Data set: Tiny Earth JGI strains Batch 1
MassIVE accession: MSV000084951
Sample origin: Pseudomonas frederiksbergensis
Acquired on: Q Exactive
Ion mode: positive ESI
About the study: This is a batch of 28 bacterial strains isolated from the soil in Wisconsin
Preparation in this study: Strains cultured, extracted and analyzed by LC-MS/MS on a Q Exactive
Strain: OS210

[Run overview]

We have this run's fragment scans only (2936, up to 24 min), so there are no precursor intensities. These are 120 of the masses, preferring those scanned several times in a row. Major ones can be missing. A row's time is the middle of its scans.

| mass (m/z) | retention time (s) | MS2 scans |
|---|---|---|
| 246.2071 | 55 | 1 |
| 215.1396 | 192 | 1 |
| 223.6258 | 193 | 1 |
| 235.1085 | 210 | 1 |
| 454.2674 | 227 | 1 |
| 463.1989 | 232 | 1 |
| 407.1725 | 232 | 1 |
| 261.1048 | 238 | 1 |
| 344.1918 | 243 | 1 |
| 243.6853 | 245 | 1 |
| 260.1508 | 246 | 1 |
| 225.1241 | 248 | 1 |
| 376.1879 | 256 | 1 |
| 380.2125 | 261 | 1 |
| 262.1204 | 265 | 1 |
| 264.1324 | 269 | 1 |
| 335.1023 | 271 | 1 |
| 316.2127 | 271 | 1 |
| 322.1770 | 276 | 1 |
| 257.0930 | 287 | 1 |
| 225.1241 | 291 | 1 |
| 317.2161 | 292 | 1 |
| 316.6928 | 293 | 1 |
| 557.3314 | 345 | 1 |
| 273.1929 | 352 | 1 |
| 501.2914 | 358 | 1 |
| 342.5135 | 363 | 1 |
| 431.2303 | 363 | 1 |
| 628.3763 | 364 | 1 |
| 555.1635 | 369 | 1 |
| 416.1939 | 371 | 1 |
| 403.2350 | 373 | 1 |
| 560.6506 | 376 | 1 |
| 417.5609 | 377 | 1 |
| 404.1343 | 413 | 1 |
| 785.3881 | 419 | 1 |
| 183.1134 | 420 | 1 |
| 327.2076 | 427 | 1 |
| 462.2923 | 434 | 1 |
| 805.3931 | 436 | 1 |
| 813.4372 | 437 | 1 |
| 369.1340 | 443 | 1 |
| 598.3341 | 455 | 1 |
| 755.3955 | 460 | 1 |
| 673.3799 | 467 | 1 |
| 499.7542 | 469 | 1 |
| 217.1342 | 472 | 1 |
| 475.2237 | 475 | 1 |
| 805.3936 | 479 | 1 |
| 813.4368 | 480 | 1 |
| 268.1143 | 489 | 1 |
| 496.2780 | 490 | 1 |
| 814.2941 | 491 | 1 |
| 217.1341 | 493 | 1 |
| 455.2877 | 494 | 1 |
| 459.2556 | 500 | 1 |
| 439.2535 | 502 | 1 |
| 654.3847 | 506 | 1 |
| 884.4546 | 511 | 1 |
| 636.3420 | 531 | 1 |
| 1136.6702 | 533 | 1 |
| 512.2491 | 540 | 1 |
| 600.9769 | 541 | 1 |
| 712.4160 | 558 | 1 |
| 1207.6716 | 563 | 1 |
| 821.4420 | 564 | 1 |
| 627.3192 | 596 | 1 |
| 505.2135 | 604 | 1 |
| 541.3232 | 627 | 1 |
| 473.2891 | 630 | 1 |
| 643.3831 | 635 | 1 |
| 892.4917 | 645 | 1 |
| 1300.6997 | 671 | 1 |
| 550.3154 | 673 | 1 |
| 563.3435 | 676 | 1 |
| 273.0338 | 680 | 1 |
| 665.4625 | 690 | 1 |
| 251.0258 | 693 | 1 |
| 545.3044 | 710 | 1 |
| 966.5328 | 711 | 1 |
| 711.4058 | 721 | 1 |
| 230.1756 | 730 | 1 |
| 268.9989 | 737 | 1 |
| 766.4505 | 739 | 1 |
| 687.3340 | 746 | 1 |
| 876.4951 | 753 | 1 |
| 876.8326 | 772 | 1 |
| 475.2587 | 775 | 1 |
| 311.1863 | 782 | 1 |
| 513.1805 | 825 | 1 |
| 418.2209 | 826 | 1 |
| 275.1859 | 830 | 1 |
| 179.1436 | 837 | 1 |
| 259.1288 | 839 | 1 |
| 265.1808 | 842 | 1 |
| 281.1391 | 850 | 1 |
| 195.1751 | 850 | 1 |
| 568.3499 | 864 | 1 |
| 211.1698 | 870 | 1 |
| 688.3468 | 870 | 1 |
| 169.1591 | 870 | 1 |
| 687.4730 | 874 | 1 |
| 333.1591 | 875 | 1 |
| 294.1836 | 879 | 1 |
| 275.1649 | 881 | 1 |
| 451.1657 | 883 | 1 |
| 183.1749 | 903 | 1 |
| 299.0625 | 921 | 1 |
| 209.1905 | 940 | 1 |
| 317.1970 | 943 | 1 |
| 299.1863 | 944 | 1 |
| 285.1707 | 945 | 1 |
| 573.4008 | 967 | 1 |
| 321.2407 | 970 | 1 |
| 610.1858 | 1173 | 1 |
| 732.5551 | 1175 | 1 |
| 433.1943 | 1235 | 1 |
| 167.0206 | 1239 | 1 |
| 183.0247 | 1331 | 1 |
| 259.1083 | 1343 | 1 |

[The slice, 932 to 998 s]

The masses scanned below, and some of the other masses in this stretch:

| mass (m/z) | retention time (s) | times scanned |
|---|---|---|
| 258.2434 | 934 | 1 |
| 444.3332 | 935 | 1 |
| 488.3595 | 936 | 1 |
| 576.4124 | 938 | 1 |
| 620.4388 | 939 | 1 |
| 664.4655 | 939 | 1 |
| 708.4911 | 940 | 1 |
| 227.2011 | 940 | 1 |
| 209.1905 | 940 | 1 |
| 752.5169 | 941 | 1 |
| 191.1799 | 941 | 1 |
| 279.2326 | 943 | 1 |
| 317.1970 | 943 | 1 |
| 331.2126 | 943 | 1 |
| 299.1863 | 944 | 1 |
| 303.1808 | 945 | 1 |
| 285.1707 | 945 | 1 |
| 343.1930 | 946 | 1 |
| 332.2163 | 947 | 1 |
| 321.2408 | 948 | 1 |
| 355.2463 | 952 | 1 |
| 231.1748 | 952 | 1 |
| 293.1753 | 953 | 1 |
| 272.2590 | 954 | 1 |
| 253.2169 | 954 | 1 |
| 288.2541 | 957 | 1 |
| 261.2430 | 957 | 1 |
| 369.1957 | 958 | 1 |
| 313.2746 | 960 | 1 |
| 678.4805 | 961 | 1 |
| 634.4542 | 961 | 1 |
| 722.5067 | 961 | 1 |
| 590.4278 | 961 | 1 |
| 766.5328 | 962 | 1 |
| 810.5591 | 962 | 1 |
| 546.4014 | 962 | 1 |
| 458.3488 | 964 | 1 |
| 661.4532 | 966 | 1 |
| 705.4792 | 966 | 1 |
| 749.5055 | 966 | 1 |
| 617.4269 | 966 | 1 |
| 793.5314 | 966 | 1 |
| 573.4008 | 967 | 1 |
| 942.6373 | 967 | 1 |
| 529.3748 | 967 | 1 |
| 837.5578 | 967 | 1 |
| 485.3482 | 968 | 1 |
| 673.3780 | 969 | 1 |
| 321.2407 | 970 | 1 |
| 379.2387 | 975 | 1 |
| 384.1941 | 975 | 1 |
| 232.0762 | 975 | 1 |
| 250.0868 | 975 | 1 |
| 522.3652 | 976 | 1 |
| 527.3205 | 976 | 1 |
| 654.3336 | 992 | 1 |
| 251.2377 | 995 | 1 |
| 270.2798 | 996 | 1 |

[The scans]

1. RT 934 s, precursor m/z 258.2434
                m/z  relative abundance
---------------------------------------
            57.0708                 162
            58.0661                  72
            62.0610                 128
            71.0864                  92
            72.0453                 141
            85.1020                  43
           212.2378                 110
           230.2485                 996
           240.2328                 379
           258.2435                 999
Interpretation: C15H32NO2+; most likely C15H31NO2 as [M+H]+. No structure assigned. Confidence 0.93.
Fragment ions:
- 258.2435 = C15H32NO2+ precursor
- 240.2328 = C15H30NO+ loss of H2O
- 230.2485 = C14H32NO+ loss of CO
- 212.2378 = C14H30N+ loss of CH2O2
- 85.1020 = C6H13+
- 72.0453 = C3H6NO+
- 71.0864 = C5H11+
- 62.0610 = C2H8NO+
- 58.0661 = C3H8N+
- 57.0708 = C4H9+
Structure candidates for C15H31NO2 [M+H]+, most likely first:
- CCCCCCCCCCCCN(C=O)CCO (in silico), p=20%
- not listed, p=80%

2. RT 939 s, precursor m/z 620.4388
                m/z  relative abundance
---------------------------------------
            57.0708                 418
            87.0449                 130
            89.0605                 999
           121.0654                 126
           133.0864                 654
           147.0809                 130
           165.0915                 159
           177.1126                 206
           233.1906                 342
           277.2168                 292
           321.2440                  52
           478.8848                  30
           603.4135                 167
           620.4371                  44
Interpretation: C32H62NO10+; most likely C32H58O10 as [M+NH4]+. No structure assigned. Confidence 0.98.
Fragment ions:
- 620.4371 = C32H62NO10+ precursor
- 603.4135 = C32H59O10+ loss of NH3
- 321.2440 = C20H33O3+
- 277.2168 = C18H29O2+
- 233.1906 = C16H25O+
- 177.1126 = C8H17O4+
- 165.0915 = C10H13O2+
- 147.0809 = C10H11O+
- 133.0864 = C6H13O3+
- 121.0654 = C8H9O+
- 89.0605 = C4H9O2+
- 87.0449 = C4H7O2+
- 57.0708 = C4H9+
Structure candidates for C32H58O10 [M+NH4]+, most likely first:
- Igepal CA, CC(C)(C)CC(C)(C)c1ccc(OCCOCCOCCOCCOCCOCCOCCOCCOCCO)cc1, p=48%
- CCCCCCCCc1ccc(OCCOCCOCCOCCOCCOCCOCCOCCOCCO)cc1, p=10%
- not listed, p=42%

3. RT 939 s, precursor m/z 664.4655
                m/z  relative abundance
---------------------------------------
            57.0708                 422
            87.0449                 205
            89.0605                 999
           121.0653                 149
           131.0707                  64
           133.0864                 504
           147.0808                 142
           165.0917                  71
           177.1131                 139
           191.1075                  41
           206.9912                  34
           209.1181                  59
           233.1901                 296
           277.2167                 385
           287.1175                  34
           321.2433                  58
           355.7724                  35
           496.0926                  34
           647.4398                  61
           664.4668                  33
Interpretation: C34H66NO11+; most likely C34H62O11 as [M+NH4]+. No structure assigned. Confidence 0.99.
Fragment ions:
- 664.4668 = C34H66NO11+ precursor
- 647.4398 = C34H63O11+ loss of NH3
- 321.2433 = C20H33O3+
- 277.2167 = C18H29O2+
- 233.1901 = C16H25O+
- 209.1181 = C12H17O3+
- 191.1075 = C12H15O2+
- 177.1131 = C8H17O4+
- 165.0917 = C10H13O2+
- 147.0808 = C10H11O+
- 133.0864 = C6H13O3+
- 131.0707 = C6H11O3+
- 121.0653 = C8H9O+
- 89.0605 = C4H9O2+
- 87.0449 = C4H7O2+
- 57.0708 = C4H9+
Structure candidates for C34H62O11 [M+NH4]+, most likely first:
- Oxtoxynol-10, CC(C)(C)CC(C)(C)c1ccc(OCCOCCOCCOCCOCCOCCOCCOCCOCCOCCO)cc1, p=48%
- CCCCCCCCc1ccc(OCCOCCOCCOCCOCCOCCOCCOCCOCCOCCO)cc1, p=10%
- not listed, p=42%

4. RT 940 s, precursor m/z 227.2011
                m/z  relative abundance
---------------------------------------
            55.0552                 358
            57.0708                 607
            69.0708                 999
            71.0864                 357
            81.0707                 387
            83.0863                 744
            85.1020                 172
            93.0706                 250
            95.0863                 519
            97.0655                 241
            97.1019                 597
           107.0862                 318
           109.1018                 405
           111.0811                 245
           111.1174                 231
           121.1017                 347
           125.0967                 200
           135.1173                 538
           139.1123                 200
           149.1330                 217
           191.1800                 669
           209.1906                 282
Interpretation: Ion formula C14H27O2+; adduct and structure open. Confidence 1.00.
Fragment ions:
- 209.1906 = C14H25O+ loss of H2O
- 191.1800 = C14H23+ loss of 2 H2O
- 149.1330 = C11H17+
- 139.1123 = C9H15O+ loss of C5H12O
- 125.0967 = C8H13O+
- 121.1017 = C9H13+
- 111.1174 = C8H15+
- 111.0811 = C7H11O+
- 109.1018 = C8H13+
- 107.0862 = C8H11+
- 97.1019 = C7H13+
- 97.0655 = C6H9O+
- 95.0863 = C7H11+
- 93.0706 = C7H9+
- 85.1020 = C6H13+
- 83.0863 = C6H11+
- 81.0707 = C6H9+
- 71.0864 = C5H11+
- 69.0708 = C5H9+
- 57.0708 = C4H9+
- 55.0552 = C4H7+

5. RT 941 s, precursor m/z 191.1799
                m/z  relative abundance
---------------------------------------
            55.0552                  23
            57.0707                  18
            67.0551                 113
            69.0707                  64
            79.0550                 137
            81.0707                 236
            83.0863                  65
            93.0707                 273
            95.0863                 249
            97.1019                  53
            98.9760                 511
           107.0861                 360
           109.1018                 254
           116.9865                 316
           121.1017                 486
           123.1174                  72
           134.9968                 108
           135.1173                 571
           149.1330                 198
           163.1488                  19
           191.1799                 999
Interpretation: Ion formula C14H23+; adduct and structure open. Confidence 1.00.
Fragment ions:
- 191.1799 = C14H23+ precursor
- 149.1330 = C11H17+ loss of C3H6
- 135.1173 = C10H15+ loss of C4H8
- 123.1174 = C9H15+ loss of C5H8
- 121.1017 = C9H13+ loss of C5H10
- 109.1018 = C8H13+ loss of C6H10
- 107.0861 = C8H11+ loss of C6H12
- 97.1019 = C7H13+ loss of C7H10
- 95.0863 = C7H11+ loss of C7H12
- 93.0707 = C7H9+ loss of C7H14
- 83.0863 = C6H11+
- 81.0707 = C6H9+
- 79.0550 = C6H7+
- 69.0707 = C5H9+
- 67.0551 = C5H7+

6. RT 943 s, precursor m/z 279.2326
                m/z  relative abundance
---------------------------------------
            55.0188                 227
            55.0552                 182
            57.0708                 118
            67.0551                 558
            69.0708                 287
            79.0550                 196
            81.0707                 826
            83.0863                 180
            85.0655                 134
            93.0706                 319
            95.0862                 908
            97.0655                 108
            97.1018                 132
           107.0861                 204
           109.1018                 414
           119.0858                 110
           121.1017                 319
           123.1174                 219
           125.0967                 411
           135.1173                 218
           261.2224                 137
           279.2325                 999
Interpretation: Ion formula C18H31O2+; adduct and structure open. Confidence 1.00. Class: Fatty Acyls.
Fragment ions:
- 279.2325 = C18H31O2+ precursor
- 261.2224 = C18H29O+ loss of H2O
- 135.1173 = C10H15+
- 125.0967 = C8H13O+
- 123.1174 = C9H15+
- 121.1017 = C9H13+
- 119.0858 = C9H11+
- 109.1018 = C8H13+
- 107.0861 = C8H11+
- 97.1018 = C7H13+
- 97.0655 = C6H9O+
- 95.0862 = C7H11+
- 93.0706 = C7H9+
- 85.0655 = C5H9O+
- 83.0863 = C6H11+
- 81.0707 = C6H9+
- 79.0550 = C6H7+
- 69.0708 = C5H9+
- 67.0551 = C5H7+
- 57.0708 = C4H9+
- 55.0552 = C4H7+
- 55.0188 = C3H3O+

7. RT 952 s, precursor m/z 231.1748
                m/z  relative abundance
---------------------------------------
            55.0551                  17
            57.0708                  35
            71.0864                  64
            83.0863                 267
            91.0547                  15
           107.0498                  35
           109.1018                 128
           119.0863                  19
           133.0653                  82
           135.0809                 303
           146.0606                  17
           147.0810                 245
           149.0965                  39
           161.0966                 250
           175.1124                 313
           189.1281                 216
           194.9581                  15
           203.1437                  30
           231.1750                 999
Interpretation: Ion formula C16H23O+; adduct and structure open. Confidence 0.99.
Fragment ions:
- 231.1750 = C16H23O+ precursor
- 203.1437 = C14H19O+ loss of C2H4
- 189.1281 = C13H17O+ loss of C3H6
- 175.1124 = C12H15O+ loss of C4H8
- 161.0966 = C11H13O+ loss of C5H10
- 149.0965 = C10H13O+ loss of C6H10
- 147.0810 = C10H11O+ loss of C6H12
- 135.0809 = C9H11O+ loss of C7H12
- 133.0653 = C9H9O+ loss of C7H14
- 119.0863 = C9H11+
- 109.1018 = C8H13+
- 107.0498 = C7H7O+
- 91.0547 = C7H7+
- 83.0863 = C6H11+
- 71.0864 = C5H11+
- 57.0708 = C4H9+
- 55.0551 = C4H7+

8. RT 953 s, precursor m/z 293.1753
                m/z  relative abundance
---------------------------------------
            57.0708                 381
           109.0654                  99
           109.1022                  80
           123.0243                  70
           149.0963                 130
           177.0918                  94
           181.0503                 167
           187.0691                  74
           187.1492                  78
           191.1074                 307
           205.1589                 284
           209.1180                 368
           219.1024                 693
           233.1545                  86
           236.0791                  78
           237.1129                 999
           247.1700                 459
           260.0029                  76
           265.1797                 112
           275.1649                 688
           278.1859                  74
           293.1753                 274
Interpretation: Ion formula C17H25O4+; adduct and structure open. Confidence 0.97.
Fragment ions:
- 293.1753 = C17H25O4+ precursor
- 275.1649 = C17H23O3+ loss of H2O
- 247.1700 = C16H23O2+ loss of CH2O2
- 237.1129 = C13H17O4+ loss of C4H8
- 233.1545 = C15H21O2+ loss of C2H4O2
- 219.1024 = C13H15O3+ loss of C4H10O
- 209.1180 = C12H17O3+ loss of C5H8O
- 205.1589 = C14H21O+ loss of C3H4O3
- 191.1074 = C12H15O2+
- 187.1492 = C14H19+
- 181.0503 = C9H9O4+
- 177.0918 = C11H13O2+
- 149.0963 = C10H13O+
- 109.1022 = C8H13+
- 109.0654 = C7H9O+
- 57.0708 = C4H9+

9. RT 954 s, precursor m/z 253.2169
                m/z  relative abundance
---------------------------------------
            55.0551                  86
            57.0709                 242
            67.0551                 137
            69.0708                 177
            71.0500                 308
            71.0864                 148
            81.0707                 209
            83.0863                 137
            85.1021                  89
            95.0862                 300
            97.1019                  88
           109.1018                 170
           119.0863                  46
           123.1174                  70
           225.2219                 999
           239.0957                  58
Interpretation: Ion formula C16H29O2+; adduct and structure open. Confidence 1.00. Class: Fatty Acyls.
Fragment ions:
- 225.2219 = C15H29O+ loss of CO
- 123.1174 = C9H15+
- 119.0863 = C9H11+
- 109.1018 = C8H13+
- 97.1019 = C7H13+
- 95.0862 = C7H11+
- 85.1021 = C6H13+
- 83.0863 = C6H11+
- 81.0707 = C6H9+
- 71.0864 = C5H11+
- 71.0500 = C4H7O+
- 69.0708 = C5H9+
- 67.0551 = C5H7+
- 57.0709 = C4H9+
- 55.0551 = C4H7+

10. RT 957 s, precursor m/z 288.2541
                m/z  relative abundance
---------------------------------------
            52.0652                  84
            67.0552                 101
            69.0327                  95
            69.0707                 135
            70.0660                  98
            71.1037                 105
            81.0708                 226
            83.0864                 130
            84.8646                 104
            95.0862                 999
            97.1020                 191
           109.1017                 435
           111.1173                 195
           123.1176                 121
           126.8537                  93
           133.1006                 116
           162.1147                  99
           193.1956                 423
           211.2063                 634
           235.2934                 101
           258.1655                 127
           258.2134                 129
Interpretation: Ion formula C16H34NO3+; adduct and structure open. Confidence 0.98.
Fragment ions:
- 211.2063 = C14H27O+ loss of C2H7NO2
- 193.1956 = C14H25+
- 123.1176 = C9H15+
- 111.1173 = C8H15+
- 109.1017 = C8H13+
- 97.1020 = C7H13+
- 95.0862 = C7H11+
- 83.0864 = C6H11+
- 81.0708 = C6H9+
- 70.0660 = C4H8N+
- 69.0707 = C5H9+
- 67.0552 = C5H7+

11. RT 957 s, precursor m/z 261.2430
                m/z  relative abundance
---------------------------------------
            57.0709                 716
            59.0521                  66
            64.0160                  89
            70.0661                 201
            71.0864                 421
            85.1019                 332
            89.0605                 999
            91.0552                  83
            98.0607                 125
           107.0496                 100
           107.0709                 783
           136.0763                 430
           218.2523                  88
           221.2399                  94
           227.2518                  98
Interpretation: Small ions: 107.0709 C4H11O3+, 89.0605 C4H9O2+, 85.1019 C6H13+. Often a marker: 89.0605 (polyethylene glycol unit); isomers are possible.

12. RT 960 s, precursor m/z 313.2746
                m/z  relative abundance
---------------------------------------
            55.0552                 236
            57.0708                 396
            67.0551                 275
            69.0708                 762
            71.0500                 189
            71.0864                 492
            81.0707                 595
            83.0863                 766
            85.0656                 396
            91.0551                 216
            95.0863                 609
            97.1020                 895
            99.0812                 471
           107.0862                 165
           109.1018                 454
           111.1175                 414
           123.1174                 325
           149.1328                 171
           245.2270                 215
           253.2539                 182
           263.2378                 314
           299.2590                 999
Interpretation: Ion formula C19H37O3+; adduct and structure open. Confidence 1.00. Class: Fatty Acyls.
Fragment ions:
- 299.2590 = C18H35O3+ loss of CH2
- 263.2378 = C18H31O+
- 253.2539 = C17H33O+ loss of C2H4O2
- 245.2270 = C18H29+
- 149.1328 = C11H17+
- 123.1174 = C9H15+
- 111.1175 = C8H15+
- 109.1018 = C8H13+
- 107.0862 = C8H11+
- 99.0812 = C6H11O+
- 97.1020 = C7H13+
- 95.0863 = C7H11+
- 91.0551 = C7H7+
- 85.0656 = C5H9O+
- 83.0863 = C6H11+
- 81.0707 = C6H9+
- 71.0864 = C5H11+
- 71.0500 = C4H7O+
- 69.0708 = C5H9+
- 67.0551 = C5H7+
- 57.0708 = C4H9+
- 55.0552 = C4H7+

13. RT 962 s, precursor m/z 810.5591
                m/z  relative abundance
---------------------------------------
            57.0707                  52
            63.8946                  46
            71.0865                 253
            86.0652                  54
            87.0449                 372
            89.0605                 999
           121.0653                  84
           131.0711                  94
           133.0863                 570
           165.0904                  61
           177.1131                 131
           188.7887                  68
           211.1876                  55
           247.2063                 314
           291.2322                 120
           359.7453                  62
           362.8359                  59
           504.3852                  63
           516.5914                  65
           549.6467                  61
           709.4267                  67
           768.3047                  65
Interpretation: C41H80NO14+; most likely C41H76O14 as [M+NH4]+. No structure assigned. Confidence 0.91. Class: Phenol ethers.
Fragment ions:
- 291.2322 = C19H31O2+
- 247.2063 = C17H27O+
- 177.1131 = C8H17O4+
- 133.0863 = C6H13O3+
- 131.0711 = C6H11O3+
- 121.0653 = C8H9O+
- 89.0605 = C4H9O2+
- 87.0449 = C4H7O2+
- 71.0865 = C5H11+
- 57.0707 = C4H9+
Structure candidates for C41H76O14 [M+NH4]+, most likely first:
- CCCCCCCCCc1ccc(OCCOCCOCCOCCOCCOCCOCCOCCOCCOCCOCCOCCOCCO)cc1, p=46%
- CCCCCCC(C)(C)c1ccc(OCCOCCOCCOCCOCCOCCOCCOCCOCCOCCOCCOCCOCCO)cc1, p=7%
- CCC(C)CCC(CC)c1ccc(OCCOCCOCCOCCOCCOCCOCCOCCOCCOCCOCCOCCOCCO)cc1, p=5%
- CCCCCC(C)(CC)c1ccc(OCCOCCOCCOCCOCCOCCOCCOCCOCCOCCOCCOCCOCCO)cc1, p=4%
- not listed, p=38%

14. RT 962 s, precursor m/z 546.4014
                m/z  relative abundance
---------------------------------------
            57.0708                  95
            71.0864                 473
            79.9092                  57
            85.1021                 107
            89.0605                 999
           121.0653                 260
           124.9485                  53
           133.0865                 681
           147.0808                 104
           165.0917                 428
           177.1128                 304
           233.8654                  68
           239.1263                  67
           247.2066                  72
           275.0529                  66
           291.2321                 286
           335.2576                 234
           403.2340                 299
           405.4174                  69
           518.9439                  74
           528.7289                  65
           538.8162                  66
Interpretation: C29H56NO8+; most likely C29H52O8 as [M+NH4]+. No structure assigned. Confidence 0.95. Class: Phenol ethers.
Fragment ions:
- 403.2340 = C20H35O8+
- 291.2321 = C19H31O2+
- 247.2066 = C17H27O+
- 165.0917 = C10H13O2+
- 147.0808 = C10H11O+
- 121.0653 = C8H9O+
- 85.1021 = C6H13+
- 71.0864 = C5H11+
- 57.0708 = C4H9+
Structure candidates for C29H52O8 [M+NH4]+, most likely first:
- CCCCCCCCCc1ccc(OCCOCCOCCOCCOCCOCCOCCO)cc1, p=49%
- CCCCCCC(C)(C)c1ccc(OCCOCCOCCOCCOCCOCCOCCO)cc1, p=6%
- CCC(C)CCC(CC)c1ccc(OCCOCCOCCOCCOCCOCCOCCO)cc1, p=5%
- CC(C)CCCCCCc1ccc(OCCOCCOCCOCCOCCOCCOCCO)cc1, p=3%
- not listed, p=37%

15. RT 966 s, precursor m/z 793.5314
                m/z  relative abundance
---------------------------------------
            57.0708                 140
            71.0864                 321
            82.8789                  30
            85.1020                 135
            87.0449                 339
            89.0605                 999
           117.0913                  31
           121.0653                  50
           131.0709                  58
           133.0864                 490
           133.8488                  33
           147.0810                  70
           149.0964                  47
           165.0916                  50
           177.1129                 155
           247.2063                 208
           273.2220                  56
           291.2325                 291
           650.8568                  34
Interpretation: Comes out with scan 13, and the two masses fit one molecule, C41H76O14, as [M+NH4]+ there and [M+H]+ here. Likely CCCCCCCCCc1ccc(OCCOCCOCCOCCOCCOCCOCCOCCOCCOCCOCCOCCOCCO)cc1 (C41H76O14, [M+H]+). Confidence 0.74.
Fragment ions:
- 291.2325 = C19H31O2+ (*CCOCCOc1ccc(CCCCCCCCC)cc1)
- 273.2220 = C19H29O+
- 247.2063 = C17H27O+ (*CCOc1ccc(CCCCCCCCC)cc1)
- 177.1129 = C8H17O4+ (*CCOCCOCCOCCO)
- 165.0916 = C10H13O2+
- 149.0964 = C10H13O+
- 147.0810 = C10H11O+
- 133.0864 = C6H13O3+ (*CCOCCOCCO)
- 131.0709 = C6H11O3+
- 121.0653 = C8H9O+
- 89.0605 = C4H9O2+ (*CCOCCO)
- 87.0449 = C4H7O2+
- 85.1020 = C6H13+ (*CCCCCC)
- 71.0864 = C5H11+ (*CCCCC)
- 57.0708 = C4H9+ (*CCCC)
Structure candidates for C41H76O14 [M+H]+, most likely first:
- CCCCCCCCCc1ccc(OCCOCCOCCOCCOCCOCCOCCOCCOCCOCCOCCOCCOCCO)cc1, p=74%
- not listed, p=26%

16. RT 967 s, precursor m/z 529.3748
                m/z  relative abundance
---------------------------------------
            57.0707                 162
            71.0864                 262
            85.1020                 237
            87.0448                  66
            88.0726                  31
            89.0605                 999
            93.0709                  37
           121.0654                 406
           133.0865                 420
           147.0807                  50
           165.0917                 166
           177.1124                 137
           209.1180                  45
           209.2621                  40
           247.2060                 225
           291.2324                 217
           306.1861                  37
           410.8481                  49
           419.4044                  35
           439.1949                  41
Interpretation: C29H53O8+; most likely C29H52O8 as [M+H]+. No structure assigned. Confidence 0.98. Class: Phenol ethers.
Fragment ions:
- 291.2324 = C19H31O2+
- 247.2060 = C17H27O+
- 209.1180 = C12H17O3+
- 165.0917 = C10H13O2+
- 147.0807 = C10H11O+
- 121.0654 = C8H9O+
- 87.0448 = C4H7O2+
- 85.1020 = C6H13+
- 71.0864 = C5H11+
- 57.0707 = C4H9+
Structure candidates for C29H52O8 [M+H]+, most likely first:
- CCCCCCCCCc1ccc(OCCOCCOCCOCCOCCOCCOCCO)cc1, p=43%
- CCCCCCC(C)(C)c1ccc(OCCOCCOCCOCCOCCOCCOCCO)cc1, p=5%
- CCCCCCCCCc1ccccc1OCCOCCOCCOCCOCCOCCOCCO, p=3%
- not listed, p=49%

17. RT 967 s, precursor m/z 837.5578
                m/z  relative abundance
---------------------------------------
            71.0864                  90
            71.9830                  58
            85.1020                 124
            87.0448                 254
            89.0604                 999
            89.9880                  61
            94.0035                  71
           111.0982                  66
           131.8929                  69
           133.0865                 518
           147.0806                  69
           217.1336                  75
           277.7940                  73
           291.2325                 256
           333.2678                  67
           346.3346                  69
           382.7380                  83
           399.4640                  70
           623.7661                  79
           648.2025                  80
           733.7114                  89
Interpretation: Small ions: 147.0806 C10H11O+, 133.0865 C6H13O3+, 89.0604 C4H9O2+, 87.0448 C4H7O2+, 85.1020 C6H13+. Often a marker: 133.0865 (polyethylene glycol unit), 89.0604 (polyethylene glycol unit); isomers are possible.

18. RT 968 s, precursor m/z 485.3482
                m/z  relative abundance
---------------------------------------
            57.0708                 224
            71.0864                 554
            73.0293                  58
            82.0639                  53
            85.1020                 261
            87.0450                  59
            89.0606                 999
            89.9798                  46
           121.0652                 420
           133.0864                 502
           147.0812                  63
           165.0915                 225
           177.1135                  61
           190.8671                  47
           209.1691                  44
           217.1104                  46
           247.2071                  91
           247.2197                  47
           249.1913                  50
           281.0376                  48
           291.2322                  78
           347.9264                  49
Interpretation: Tentatively CCCCCCCCCc1ccc(OCCOCCOCCOCCOCCOCCO)cc1 or a related isomer (C27H48O7, [M+H]+). Confidence 0.53.
Fragment ions:
- 291.2322 = C19H31O2+
- 247.2071 = C17H27O+
- 165.0915 = C10H13O2+
- 147.0812 = C10H11O+
- 121.0652 = C8H9O+
- 87.0450 = C4H7O2+
- 85.1020 = C6H13+
- 73.0293 = C3H5O2+
- 71.0864 = C5H11+
- 57.0708 = C4H9+
Structure candidates for C27H48O7 [M+H]+, most likely first:
- CCCCCCCCCc1ccc(OCCOCCOCCOCCOCCOCCO)cc1, p=32%
- CCCCCCC(C)(C)c1ccc(OCCOCCOCCOCCOCCOCCO)cc1, p=12%
- CCC(C)CCC(CC)c1ccc(OCCOCCOCCOCCOCCOCCO)cc1, p=4%
- not listed, p=52%

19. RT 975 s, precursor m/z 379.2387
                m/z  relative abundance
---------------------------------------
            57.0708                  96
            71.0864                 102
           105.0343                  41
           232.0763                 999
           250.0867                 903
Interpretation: C24H27NO2, seen as [M+NH4]+; assigned to Octocrylene, CCCCC(CC)COC(=O)C(C#N)=C(c1ccccc1)c1ccccc1. Confidence 0.96. Class: Benzene and substituted derivatives.
Fragment ions:
- 250.0867 = C16H12NO2+ (*OC(=O)C(C#N)=C(c1ccccc1)c1ccccc1)
- 105.0343 = C7H5O+
- 71.0864 = C5H11+
- 57.0708 = C4H9+ (*CCCC)
Structure candidates for C24H27NO2 [M+NH4]+, most likely first:
- Octocrylene, CCCCC(CC)COC(=O)C(C#N)=C(c1ccccc1)c1ccccc1, p=96%
- not listed, p=4%

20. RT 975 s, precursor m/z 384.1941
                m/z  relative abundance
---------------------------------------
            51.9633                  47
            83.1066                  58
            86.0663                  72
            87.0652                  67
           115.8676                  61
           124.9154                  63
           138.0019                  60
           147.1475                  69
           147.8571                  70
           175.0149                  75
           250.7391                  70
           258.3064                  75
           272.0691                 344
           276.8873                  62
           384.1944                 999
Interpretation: Comes out with scan 19, and the two masses fit one molecule, C24H27NO2, as [M+NH4]+ there and [M+Na]+ here. That would make the ion C24H27NNaO2+.

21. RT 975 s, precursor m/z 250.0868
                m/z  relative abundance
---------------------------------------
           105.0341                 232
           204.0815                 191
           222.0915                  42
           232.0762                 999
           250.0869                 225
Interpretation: Ion formula C16H12NO2+; adduct and structure open. Confidence 1.00.
Fragment ions:
- 250.0869 = C16H12NO2+ precursor
- 232.0762 = C16H10NO+ loss of H2O
- 222.0915 = C15H12NO+ loss of CO
- 204.0815 = C15H10N+ loss of CH2O2
- 105.0341 = C7H5O+

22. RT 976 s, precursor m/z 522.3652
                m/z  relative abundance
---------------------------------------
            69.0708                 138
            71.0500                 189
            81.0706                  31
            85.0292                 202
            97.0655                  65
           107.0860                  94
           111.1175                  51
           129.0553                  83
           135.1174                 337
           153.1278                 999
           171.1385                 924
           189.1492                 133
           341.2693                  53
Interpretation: C26H52NO9+; most likely C26H48O9 as [M+NH4]+. No structure assigned. Confidence 0.99. Class: Fatty Acyls.
Fragment ions:
- 341.2693 = C20H37O4+
- 189.1492 = C10H21O3+
- 171.1385 = C10H19O2+
- 153.1278 = C10H17O+
- 135.1174 = C10H15+
- 129.0553 = C6H9O3+
- 111.1175 = C8H15+
- 107.0860 = C8H11+
- 97.0655 = C6H9O+
- 85.0292 = C4H5O2+
- 71.0500 = C4H7O+
- 69.0708 = C5H9+

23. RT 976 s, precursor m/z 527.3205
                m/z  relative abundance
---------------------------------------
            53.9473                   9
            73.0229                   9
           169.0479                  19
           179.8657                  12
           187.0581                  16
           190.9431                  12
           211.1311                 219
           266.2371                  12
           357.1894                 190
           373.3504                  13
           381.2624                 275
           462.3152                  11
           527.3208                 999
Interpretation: Elutes with scan 22, and together they fit one molecule, C26H48O9, as [M+NH4]+ there and [M+Na]+ here. Rha-C10-C10, CCCCCCCC(CC(=O)O)OC(=O)CC(CCCCCCC)OC1OC(C)C(O)C(O)C1O or a close isomer (C26H48O9, [M+Na]+). Confidence 0.93. Class: Fatty Acyls.
Fragment ions:
- 527.3208 = C26H48NaO9+ precursor
- 381.2624 = C20H38NaO5+
- 357.1894 = C16H30NaO7+
- 211.1311 = C10H20NaO3+
- 187.0581 = C6H12NaO5+
- 169.0479 = C6H10NaO4+
Structure candidates for C26H48O9 [M+Na]+, most likely first:
- Rha-C10-C10, CCCCCCCC(CC(=O)O)OC(=O)CC(CCCCCCC)OC1OC(C)C(O)C(O)C1O, p=40%
- not listed, p=60%

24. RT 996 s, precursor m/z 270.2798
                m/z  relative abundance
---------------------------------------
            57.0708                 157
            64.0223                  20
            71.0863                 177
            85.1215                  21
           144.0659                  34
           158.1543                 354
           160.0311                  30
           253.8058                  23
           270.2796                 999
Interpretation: C17H36NO+; most likely C17H35NO as [M+H]+. No structure assigned. Confidence 0.96.
Fragment ions:
- 270.2796 = C17H36NO+ precursor
- 158.1543 = C9H20NO+
- 71.0863 = C5H11+
- 57.0708 = C4H9+
Structure candidates for C17H35NO [M+H]+, most likely first:
- N,N-bis(2-ethylhexyl)formamide, CCCCC(CC)CN(C=O)CC(CC)CCCC, p=28%
- N,N-dioctylformamide, CCCCCCCCN(C=O)CCCCCCCC, p=6%
- N-octylnonanamide, CCCCCCCCNC(=O)CCCCCCCC, p=4%
- not listed, p=62%

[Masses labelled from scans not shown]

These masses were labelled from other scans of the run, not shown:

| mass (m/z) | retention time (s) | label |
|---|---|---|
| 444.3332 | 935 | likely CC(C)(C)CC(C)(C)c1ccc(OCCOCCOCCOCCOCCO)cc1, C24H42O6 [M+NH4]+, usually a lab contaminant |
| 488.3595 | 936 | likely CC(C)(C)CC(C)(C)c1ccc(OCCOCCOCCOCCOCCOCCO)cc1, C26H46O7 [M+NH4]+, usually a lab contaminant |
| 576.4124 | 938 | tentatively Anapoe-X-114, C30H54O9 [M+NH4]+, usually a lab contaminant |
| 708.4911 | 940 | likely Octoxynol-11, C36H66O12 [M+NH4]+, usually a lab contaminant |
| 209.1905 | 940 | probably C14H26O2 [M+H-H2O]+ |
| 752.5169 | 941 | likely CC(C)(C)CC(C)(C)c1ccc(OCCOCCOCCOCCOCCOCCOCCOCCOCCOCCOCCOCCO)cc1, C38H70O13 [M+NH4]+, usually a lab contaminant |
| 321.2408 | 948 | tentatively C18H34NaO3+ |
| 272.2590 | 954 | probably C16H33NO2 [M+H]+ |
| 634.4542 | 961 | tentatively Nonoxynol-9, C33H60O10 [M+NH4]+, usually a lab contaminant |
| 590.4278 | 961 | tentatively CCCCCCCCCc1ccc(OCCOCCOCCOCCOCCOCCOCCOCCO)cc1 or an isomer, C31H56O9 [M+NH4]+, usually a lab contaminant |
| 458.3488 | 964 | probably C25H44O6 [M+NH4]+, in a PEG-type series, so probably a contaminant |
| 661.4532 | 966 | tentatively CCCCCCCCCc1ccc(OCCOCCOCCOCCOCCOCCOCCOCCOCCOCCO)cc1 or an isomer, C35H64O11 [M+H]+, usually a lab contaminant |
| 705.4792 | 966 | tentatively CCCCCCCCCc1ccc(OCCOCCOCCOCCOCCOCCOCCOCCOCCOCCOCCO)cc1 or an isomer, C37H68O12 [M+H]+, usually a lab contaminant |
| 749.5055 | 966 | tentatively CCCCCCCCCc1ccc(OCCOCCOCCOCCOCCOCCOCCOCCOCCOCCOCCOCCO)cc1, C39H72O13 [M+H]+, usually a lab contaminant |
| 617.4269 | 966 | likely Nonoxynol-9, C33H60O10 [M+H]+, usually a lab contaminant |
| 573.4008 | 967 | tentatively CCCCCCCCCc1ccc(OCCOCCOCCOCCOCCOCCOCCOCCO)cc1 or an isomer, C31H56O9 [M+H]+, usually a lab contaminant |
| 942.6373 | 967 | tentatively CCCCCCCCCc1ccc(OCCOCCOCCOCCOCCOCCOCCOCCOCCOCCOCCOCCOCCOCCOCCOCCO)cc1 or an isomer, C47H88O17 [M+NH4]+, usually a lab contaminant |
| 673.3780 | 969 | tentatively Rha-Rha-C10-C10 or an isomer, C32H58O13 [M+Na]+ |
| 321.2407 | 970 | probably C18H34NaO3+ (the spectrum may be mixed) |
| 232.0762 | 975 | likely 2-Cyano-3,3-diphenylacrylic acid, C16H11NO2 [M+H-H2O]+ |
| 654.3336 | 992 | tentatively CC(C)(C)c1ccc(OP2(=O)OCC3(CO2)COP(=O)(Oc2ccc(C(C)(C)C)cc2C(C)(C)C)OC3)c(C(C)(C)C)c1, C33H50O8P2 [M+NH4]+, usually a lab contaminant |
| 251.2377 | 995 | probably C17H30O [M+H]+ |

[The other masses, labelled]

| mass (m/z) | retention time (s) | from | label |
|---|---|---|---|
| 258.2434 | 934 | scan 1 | probably C15H31NO2 [M+H]+ |
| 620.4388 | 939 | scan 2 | probably C32H58O10 [M+NH4]+, in a PEG-type series, so probably a contaminant |
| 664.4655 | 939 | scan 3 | probably C34H62O11 [M+NH4]+, in a PEG-type series, so probably a contaminant |
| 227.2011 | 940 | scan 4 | C14H27O2+ |
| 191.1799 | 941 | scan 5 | C14H23+ |
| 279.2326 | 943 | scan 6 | C18H31O2+ |
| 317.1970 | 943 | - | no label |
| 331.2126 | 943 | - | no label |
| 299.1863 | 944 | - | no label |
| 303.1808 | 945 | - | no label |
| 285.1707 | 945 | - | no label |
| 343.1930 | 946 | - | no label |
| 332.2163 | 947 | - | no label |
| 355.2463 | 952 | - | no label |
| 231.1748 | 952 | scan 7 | C16H23O+ |
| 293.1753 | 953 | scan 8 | C17H25O4+ |
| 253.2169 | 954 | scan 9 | C16H29O2+ |
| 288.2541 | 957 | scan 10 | C16H34NO3+ |
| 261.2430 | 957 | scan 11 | no label |
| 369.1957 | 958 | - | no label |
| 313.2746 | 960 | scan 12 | C19H37O3+ |
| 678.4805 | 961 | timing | probably [M+NH4]+ of the molecule that gives 661.4532 (C35H64O11), usually a lab contaminant |
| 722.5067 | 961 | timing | probably [M+NH4]+ of the molecule that gives 705.4792 (C37H68O12), usually a lab contaminant |
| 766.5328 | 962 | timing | probably [M+NH4]+ of the molecule that gives 749.5055 (C39H72O13), usually a lab contaminant |
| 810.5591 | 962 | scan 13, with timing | probably [M+NH4]+ of the molecule that gives 793.5314 (C41H76O14), usually a lab contaminant |
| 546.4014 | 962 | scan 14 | probably C29H52O8 [M+NH4]+, in a PEG-type series, so probably a contaminant |
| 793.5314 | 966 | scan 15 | likely CCCCCCCCCc1ccc(OCCOCCOCCOCCOCCOCCOCCOCCOCCOCCOCCOCCOCCO)cc1, C41H76O14 [M+H]+, usually a lab contaminant |
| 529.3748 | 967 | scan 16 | probably C29H52O8 [M+H]+, in a PEG-type series, so probably a contaminant |
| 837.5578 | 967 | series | probably a PEG-type polymer or detergent, in a series 44.026 Da apart in neutral mass |
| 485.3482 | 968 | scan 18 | tentatively CCCCCCCCCc1ccc(OCCOCCOCCOCCOCCOCCO)cc1 or an isomer, C27H48O7 [M+H]+, usually a lab contaminant |
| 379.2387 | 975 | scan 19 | Octocrylene, C24H27NO2 [M+NH4]+, usually a lab contaminant |
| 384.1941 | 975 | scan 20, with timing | probably [M+Na]+ of the molecule that gives 379.2387 (Octocrylene), usually a lab contaminant |
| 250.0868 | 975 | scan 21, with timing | probably [M+H]+ of the molecule that gives 232.0762 (likely 2-Cyano-3,3-diphenylacrylic acid) |
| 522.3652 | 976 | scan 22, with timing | probably [M+NH4]+ of the molecule that gives 527.3205 (Rha-C10-C10 or an isomer) |
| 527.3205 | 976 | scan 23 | Rha-C10-C10 or an isomer, C26H48O9 [M+Na]+ |
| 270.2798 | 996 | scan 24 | probably C17H35NO [M+H]+ |

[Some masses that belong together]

- At 966 s, 2 masses probably come from one molecule, tentatively CCCCCCCCCc1ccc(OCCOCCOCCOCCOCCOCCOCCOCCOCCOCCO)cc1 or an isomer (C35H64O11), usually a lab contaminant: 661.4532 [M+H]+ and 678.4805 [M+NH4]+.
- At 966 s, 2 masses probably come from one molecule, tentatively CCCCCCCCCc1ccc(OCCOCCOCCOCCOCCOCCOCCOCCOCCOCCOCCO)cc1 or an isomer (C37H68O12), usually a lab contaminant: 705.4792 [M+H]+ and 722.5067 [M+NH4]+.
- At 966 s, 2 masses probably come from one molecule, tentatively CCCCCCCCCc1ccc(OCCOCCOCCOCCOCCOCCOCCOCCOCCOCCOCCOCCO)cc1 (C39H72O13), usually a lab contaminant: 749.5055 [M+H]+ and 766.5328 [M+NH4]+.
- At 966 s, 2 masses probably come from one molecule, likely CCCCCCCCCc1ccc(OCCOCCOCCOCCOCCOCCOCCOCCOCCOCCOCCOCCOCCO)cc1 (C41H76O14), usually a lab contaminant: 793.5314 [M+H]+ and 810.5591 [M+NH4]+.
- At 975 s, 2 masses probably come from one molecule, Octocrylene (C24H27NO2), usually a lab contaminant: 379.2387 [M+NH4]+ and 384.1941 [M+Na]+.
- At 975 s, 2 masses probably come from one molecule, likely 2-Cyano-3,3-diphenylacrylic acid (C16H11NO2): 232.0762 [M+H-H2O]+ and 250.0868 [M+H]+.
- At 976 s, 2 masses probably come from one molecule, Rha-C10-C10 or an isomer (C26H48O9): 527.3205 [M+Na]+ and 522.3652 [M+NH4]+.